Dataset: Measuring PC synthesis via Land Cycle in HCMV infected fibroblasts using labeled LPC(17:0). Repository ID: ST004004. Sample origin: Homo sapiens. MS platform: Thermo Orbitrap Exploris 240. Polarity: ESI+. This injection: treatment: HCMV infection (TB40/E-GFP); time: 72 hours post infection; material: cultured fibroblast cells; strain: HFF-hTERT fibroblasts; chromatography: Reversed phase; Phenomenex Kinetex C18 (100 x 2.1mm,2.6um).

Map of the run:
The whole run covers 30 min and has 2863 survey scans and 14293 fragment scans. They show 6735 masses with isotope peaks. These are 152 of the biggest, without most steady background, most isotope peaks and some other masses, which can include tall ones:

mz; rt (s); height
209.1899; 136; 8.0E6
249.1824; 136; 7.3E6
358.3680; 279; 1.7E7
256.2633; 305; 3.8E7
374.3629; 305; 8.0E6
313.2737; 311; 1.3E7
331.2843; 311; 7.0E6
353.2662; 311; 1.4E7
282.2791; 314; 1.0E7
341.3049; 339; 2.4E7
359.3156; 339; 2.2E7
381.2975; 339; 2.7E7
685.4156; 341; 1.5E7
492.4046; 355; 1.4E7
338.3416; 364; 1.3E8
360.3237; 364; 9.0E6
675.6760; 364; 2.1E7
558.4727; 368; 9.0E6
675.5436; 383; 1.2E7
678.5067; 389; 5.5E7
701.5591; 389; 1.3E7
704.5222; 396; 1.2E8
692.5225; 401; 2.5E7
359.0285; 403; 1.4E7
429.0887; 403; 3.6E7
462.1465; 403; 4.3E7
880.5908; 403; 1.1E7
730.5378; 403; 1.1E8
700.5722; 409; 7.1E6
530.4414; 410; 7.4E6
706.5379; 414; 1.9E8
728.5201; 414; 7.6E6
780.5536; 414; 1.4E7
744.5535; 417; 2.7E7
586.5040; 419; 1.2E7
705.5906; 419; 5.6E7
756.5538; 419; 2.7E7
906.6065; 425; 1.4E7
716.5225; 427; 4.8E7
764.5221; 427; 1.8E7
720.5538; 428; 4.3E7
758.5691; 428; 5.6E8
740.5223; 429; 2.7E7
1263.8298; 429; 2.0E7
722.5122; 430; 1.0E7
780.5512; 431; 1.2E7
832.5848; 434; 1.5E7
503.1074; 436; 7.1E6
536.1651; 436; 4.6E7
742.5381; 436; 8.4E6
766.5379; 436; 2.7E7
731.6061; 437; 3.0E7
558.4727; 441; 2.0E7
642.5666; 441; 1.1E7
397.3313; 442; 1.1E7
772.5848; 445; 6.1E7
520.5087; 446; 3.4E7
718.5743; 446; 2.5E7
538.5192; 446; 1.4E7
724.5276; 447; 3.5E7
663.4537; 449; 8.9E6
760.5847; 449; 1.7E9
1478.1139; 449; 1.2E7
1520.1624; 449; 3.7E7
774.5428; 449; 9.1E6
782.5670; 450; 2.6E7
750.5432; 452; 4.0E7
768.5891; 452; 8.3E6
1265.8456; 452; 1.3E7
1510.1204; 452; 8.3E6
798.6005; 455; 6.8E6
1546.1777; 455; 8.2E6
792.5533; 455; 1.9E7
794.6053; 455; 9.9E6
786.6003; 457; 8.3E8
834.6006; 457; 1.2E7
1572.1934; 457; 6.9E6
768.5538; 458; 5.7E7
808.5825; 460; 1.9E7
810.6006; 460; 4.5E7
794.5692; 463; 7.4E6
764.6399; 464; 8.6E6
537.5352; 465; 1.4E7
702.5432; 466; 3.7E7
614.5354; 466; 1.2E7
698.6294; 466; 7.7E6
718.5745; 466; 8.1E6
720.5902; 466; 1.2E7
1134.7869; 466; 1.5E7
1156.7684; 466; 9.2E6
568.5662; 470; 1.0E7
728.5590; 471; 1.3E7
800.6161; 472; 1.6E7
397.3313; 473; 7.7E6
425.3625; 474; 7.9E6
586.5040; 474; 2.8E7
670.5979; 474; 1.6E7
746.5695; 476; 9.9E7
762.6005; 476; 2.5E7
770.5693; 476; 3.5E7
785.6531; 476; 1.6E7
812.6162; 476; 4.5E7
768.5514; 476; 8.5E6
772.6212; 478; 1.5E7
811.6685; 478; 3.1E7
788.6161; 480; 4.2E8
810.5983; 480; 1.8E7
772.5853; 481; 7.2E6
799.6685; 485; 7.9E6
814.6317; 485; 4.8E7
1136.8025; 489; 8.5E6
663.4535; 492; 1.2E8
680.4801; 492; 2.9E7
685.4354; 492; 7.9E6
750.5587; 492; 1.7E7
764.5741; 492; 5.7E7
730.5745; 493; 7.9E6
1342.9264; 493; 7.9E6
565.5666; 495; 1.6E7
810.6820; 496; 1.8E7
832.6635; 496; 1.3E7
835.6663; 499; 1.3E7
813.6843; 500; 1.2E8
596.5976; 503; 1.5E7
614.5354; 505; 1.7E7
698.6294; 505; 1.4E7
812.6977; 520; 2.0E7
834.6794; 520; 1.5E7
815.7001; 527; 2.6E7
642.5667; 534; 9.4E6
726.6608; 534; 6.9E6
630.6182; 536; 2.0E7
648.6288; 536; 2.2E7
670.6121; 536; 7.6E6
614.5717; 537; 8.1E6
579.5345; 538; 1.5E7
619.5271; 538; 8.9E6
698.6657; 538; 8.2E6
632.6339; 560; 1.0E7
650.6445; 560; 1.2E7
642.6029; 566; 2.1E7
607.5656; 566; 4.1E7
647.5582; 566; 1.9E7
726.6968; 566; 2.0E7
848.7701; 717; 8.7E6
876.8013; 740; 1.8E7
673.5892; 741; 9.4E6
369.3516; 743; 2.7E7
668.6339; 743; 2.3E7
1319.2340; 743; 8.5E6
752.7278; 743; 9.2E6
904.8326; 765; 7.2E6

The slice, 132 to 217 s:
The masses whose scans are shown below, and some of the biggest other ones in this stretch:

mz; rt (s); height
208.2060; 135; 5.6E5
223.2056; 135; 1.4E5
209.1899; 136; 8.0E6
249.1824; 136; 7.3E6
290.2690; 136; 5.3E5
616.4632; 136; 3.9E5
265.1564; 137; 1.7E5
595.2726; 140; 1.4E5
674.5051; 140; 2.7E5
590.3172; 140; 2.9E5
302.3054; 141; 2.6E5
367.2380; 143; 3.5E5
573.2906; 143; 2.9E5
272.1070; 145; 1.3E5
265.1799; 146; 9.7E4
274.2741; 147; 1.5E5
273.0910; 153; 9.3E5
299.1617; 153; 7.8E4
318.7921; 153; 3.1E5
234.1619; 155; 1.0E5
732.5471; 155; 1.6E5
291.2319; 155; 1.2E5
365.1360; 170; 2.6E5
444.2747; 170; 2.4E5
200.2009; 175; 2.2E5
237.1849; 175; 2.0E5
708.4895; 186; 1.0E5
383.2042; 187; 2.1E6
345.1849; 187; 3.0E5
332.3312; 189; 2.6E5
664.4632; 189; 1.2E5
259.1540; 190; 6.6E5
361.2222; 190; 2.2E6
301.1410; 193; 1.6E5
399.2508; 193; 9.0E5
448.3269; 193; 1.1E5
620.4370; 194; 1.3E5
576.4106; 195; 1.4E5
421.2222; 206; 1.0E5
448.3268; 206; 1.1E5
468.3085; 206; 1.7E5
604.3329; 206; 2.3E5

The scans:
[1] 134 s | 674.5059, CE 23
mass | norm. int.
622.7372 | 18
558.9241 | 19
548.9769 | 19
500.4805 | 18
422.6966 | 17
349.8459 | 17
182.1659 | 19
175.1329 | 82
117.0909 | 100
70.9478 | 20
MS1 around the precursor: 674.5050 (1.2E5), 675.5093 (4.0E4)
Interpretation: [M+NH4]+ of C33H68O12; a weak lead is PPG (11), CC(O)COC(C)COC(C)COC(C)COC(C)COC(C)COC(C)COC(C)COC(C)COC(C)COC(C)CO or something close to it. This scan alone may not settle the call.
Peaks: 175.1329 = C9H19O3+; 117.0909 = C6H13O2+
Chance of each structure for C33H68O12 [M+NH4]+: PPG (11), CC(O)COC(C)COC(C)COC(C)COC(C)COC(C)COC(C)COC(C)COC(C)COC(C)COC(C)CO, p=32%; none of these, p=68%

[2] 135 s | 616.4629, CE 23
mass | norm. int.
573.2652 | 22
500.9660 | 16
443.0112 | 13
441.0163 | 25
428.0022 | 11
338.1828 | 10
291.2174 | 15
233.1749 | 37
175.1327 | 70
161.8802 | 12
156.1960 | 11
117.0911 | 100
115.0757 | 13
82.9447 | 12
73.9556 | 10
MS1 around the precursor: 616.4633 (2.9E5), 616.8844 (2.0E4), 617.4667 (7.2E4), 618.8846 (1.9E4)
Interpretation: Tentative composition C30H66NO11+. Another ion of the same compound would help confirm this.
Peaks: 291.2174 = C15H31O5+; 233.1749 = C12H25O4+; 175.1327 = C9H19O3+; 117.0911 = C6H13O2+; 115.0757 = C6H11O2+

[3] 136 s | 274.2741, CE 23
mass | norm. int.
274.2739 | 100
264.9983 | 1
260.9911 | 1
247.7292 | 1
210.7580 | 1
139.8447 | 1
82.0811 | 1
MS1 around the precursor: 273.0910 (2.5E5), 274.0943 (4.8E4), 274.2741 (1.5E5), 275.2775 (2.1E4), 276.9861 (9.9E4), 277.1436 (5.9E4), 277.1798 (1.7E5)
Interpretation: Tentative composition C16H36NO2+.

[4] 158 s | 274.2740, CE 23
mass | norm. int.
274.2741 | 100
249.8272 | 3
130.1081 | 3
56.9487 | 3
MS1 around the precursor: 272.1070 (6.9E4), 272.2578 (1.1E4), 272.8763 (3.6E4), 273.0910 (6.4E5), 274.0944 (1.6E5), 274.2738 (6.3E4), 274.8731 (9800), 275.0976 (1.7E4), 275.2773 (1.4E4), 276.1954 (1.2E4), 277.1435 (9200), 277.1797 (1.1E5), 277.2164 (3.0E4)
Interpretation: Tentative composition C16H36NO2+. The spectrum may be mixed.

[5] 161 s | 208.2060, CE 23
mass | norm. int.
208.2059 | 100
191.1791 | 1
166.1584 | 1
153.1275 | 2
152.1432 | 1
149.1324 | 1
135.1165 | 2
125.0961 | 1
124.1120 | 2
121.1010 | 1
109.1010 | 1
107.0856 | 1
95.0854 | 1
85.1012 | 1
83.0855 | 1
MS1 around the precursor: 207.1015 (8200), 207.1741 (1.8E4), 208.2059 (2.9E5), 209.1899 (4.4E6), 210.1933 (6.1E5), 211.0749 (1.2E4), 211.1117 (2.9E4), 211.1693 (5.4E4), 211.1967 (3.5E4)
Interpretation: Ion C14H26N+, likely [M+H]+ of C14H25N; structure open.
Peaks: 208.2059 = C14H26N+ (precursor); 191.1791 = C14H23+ (NH3 lost); 166.1584 = C11H20N+ (C3H6 lost); 152.1432 = C10H18N+ (C4H8 lost); 149.1324 = C11H17+ (C3H9N lost); 135.1165 = C10H15+ (C4H11N lost); 124.1120 = C8H14N+ (C6H12 lost); 121.1010 = C9H13+ (C5H13N lost); 109.1010 = C8H13+ (C6H13N lost); 107.0856 = C8H11+; 95.0854 = C7H11+; 85.1012 = C6H13+; 83.0855 = C6H11+
Chance of each structure for C14H25N [M+H]+: tetradec-7-enenitrile, CCCCCCC=CCCCCCC#N, p=10%; none of these, p=90%

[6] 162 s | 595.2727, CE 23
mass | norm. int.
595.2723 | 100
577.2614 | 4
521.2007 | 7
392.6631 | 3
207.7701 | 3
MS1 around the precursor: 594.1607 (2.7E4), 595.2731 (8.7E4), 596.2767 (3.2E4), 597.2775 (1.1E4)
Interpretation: Tentative composition C28H44NaO12+.

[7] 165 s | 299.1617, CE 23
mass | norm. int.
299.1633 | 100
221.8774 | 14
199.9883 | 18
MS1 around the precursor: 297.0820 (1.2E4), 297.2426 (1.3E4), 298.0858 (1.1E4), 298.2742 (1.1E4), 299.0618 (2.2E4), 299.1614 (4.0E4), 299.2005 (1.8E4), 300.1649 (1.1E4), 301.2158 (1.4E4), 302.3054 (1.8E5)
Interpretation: Tentative composition C17H24NaO3+. Another ion of the same compound would help confirm this.

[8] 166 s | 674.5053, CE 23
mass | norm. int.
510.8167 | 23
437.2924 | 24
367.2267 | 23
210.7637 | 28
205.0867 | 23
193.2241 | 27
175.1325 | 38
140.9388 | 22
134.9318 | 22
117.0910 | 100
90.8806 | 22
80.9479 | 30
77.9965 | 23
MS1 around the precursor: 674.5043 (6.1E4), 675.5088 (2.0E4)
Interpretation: Tentative composition C33H72NO12+. This scan alone may not settle the call.
Peaks: 367.2267 = C24H31O3+; 205.0867 = C12H13O3+; 175.1325 = C9H19O3+; 117.0910 = C6H13O2+

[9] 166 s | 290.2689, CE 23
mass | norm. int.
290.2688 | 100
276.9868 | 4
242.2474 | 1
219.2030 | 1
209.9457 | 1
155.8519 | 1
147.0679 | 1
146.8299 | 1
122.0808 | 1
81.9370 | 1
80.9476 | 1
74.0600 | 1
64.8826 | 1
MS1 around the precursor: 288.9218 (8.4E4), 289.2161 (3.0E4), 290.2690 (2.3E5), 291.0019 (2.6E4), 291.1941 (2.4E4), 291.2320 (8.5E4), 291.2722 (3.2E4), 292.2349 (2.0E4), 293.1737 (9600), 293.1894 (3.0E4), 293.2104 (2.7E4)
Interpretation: Tentative composition C16H36NO3+. This spectrum alone may not be enough to confirm it.

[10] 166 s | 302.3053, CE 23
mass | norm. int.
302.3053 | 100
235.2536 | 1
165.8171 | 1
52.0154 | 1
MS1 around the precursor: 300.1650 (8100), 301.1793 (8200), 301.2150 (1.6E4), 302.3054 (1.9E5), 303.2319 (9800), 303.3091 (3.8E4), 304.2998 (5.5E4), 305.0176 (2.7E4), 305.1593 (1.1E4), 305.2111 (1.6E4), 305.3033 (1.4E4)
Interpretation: Tentative composition C18H40NO2+.

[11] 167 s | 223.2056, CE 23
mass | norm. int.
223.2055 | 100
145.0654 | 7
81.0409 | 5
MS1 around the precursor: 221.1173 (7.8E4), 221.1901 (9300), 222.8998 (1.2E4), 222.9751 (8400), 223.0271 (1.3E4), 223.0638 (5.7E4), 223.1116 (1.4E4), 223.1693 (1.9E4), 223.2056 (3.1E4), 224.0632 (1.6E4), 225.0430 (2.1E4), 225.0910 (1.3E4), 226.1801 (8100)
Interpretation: Ion formula C15H27O+; adduct and structure open. This scan alone may not settle the call. The spectrum may be mixed.

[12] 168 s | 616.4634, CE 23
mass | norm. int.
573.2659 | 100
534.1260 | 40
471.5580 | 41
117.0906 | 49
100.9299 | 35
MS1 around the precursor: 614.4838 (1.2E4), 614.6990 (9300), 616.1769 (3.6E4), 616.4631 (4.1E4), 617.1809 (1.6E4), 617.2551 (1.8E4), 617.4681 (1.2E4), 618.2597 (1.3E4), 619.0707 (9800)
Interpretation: Ion formula C30H66NO11+; adduct and structure open. This scan alone may not settle the call.

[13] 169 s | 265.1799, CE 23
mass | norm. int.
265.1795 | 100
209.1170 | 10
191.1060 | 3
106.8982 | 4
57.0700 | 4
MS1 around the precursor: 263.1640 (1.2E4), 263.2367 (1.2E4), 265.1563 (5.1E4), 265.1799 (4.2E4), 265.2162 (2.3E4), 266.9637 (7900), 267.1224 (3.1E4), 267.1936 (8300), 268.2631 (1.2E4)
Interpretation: Ion C16H25O3+, likely [M+H]+ of C16H24O3; structure open. The spectrum may be mixed.
Peaks: 265.1795 = C16H25O3+ (precursor); 209.1170 = C12H17O3+ (C4H8 lost); 191.1060 = C12H15O2+ (C4H10O lost); 57.0700 = C4H9+
Chance of each structure for C16H24O3 [M+H]+: tert-butyl 4-tert-butyl-2-hydroxy-3-methylbenzoate, Cc1c(C(C)(C)C)ccc(C(=O)OC(C)(C)C)c1O, p=8%; (2,6-ditert-butyl-4-hydroxyphenyl) acetate, CC(=O)Oc1c(C(C)(C)C)cc(O)cc1C(C)(C)C, p=3%; none of these, p=89%

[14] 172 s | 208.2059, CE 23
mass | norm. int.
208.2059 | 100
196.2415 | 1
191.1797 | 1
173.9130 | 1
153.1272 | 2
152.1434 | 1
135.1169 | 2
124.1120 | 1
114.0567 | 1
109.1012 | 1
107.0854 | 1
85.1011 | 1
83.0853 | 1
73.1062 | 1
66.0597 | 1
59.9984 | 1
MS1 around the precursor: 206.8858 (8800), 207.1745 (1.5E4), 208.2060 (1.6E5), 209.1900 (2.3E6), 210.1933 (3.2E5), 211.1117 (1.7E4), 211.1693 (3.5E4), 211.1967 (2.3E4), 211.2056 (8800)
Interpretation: Ion C14H26N+, likely [M+H]+ of C14H25N; structure open.
Peaks: 208.2059 = C14H26N+ (precursor); 191.1797 = C14H23+ (NH3 lost); 152.1434 = C10H18N+ (C4H8 lost); 135.1169 = C10H15+ (C4H11N lost); 124.1120 = C8H14N+ (C6H12 lost); 109.1012 = C8H13+ (C6H13N lost); 107.0854 = C8H11+; 85.1011 = C6H13+; 83.0853 = C6H11+
Chance of each structure for C14H25N [M+H]+: tetradec-7-enenitrile, CCCCCCC=CCCCCCC#N, p=10%; none of these, p=90%

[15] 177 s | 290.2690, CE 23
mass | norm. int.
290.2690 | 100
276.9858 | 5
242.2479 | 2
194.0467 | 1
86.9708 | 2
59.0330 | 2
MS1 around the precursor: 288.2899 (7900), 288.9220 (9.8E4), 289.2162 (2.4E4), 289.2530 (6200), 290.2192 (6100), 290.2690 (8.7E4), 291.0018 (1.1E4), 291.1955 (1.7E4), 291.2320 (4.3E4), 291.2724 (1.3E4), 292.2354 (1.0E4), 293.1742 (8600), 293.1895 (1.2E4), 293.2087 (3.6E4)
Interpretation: Tentative composition C16H36NO3+.

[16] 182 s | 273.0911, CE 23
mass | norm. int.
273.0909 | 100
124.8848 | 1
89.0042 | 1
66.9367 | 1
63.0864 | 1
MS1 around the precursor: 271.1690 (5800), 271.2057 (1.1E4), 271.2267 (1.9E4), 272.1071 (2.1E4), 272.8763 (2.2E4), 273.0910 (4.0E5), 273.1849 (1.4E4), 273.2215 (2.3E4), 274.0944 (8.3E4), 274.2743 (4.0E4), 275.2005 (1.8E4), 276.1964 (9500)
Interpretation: Tentative composition C19H13O2+. This scan alone may not settle the call.

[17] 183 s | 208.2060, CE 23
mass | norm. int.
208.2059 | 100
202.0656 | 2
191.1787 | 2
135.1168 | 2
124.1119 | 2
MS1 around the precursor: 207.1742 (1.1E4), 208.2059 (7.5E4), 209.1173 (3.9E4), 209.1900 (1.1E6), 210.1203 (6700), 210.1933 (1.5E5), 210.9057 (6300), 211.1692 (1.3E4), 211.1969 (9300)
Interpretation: Ion C14H26N+, likely [M+H]+ of C14H25N; structure open. Likely class: Organonitrogen compounds.
Peaks: 208.2059 = C14H26N+ (precursor); 191.1787 = C14H23+ (NH3 lost); 135.1168 = C10H15+ (C4H11N lost); 124.1119 = C8H14N+ (C6H12 lost)
Chance of each structure for C14H25N [M+H]+: Somantadine, CC(C)(N)CC12CC3CC(CC(C3)C1)C2, p=46%; 2-butyladamantan-2-amine, CCCCC1(N)C2CC3CC(C2)CC1C3, p=4%; none of these, p=50%

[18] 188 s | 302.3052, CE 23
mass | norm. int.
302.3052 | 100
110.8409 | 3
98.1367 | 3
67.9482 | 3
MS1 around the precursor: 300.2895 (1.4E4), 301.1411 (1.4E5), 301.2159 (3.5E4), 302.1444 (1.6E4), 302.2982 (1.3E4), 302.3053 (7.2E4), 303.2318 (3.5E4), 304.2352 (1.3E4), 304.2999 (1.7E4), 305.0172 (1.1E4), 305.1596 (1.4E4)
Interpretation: Tentative composition C18H40NO2+.

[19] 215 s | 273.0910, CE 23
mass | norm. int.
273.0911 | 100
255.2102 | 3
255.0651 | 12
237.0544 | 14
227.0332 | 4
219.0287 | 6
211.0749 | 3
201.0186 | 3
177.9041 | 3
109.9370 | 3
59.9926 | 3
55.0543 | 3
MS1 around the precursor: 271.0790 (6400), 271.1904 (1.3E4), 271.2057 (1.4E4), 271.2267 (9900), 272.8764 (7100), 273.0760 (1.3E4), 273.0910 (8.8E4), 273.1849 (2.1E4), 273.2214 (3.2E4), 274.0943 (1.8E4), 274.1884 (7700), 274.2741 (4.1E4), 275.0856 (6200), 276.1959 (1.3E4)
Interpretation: Tentative composition C19H13O2+. This scan alone may not settle the call.

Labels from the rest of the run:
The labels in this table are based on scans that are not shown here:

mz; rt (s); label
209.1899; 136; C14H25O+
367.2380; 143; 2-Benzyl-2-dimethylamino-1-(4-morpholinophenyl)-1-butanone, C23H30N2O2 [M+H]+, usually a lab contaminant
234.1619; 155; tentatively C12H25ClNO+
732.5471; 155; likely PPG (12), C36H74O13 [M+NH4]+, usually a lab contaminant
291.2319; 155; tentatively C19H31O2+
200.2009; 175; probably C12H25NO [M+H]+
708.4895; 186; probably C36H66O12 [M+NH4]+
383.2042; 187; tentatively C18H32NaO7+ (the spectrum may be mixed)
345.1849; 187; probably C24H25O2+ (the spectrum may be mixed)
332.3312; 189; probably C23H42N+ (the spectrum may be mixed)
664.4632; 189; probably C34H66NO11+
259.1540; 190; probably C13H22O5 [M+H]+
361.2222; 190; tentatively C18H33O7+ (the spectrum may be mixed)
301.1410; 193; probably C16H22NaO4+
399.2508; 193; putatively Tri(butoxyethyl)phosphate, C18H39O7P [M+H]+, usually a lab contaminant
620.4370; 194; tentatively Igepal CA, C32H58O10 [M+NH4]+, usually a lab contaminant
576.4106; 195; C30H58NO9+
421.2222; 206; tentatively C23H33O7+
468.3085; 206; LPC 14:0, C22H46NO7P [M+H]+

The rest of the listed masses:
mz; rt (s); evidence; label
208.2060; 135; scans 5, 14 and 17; probably C14H25N [M+H]+
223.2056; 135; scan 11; probably C15H27O+ (the spectrum may be mixed)
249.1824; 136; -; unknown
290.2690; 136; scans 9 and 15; tentatively C16H36NO3+
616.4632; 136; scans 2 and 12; tentatively C30H66NO11+
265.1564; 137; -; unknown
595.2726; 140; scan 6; tentatively C28H44NaO12+, which with 573.2906 and 590.3172 fits [M+Na]+ of C28H44O12
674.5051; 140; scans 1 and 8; tentatively PPG (11) or an isomer, C33H68O12 [M+NH4]+, usually a lab contaminant
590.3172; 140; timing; probably [M+NH4]+ of the molecule that gives 595.2726 (tentatively C28H44O12)
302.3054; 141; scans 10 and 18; tentatively C18H40NO2+
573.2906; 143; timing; probably [M+H]+ of the molecule that gives 595.2726 (tentatively C28H44O12)
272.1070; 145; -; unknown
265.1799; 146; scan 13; probably C16H24O3 [M+H]+ (the spectrum may be mixed)
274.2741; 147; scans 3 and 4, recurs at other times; tentatively C16H36NO2+ (perhaps background, or a peak's tail)
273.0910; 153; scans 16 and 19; tentatively C19H13O2+
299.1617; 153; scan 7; tentatively C17H24NaO3+
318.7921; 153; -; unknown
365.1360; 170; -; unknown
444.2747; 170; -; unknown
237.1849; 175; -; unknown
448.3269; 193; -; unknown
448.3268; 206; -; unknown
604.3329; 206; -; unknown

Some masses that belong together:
- At 140 s, 3 masses probably come from one molecule, C28H44O12: 595.2726 [M+Na]+, 573.2906 [M+H]+ and 590.3172 [M+NH4]+.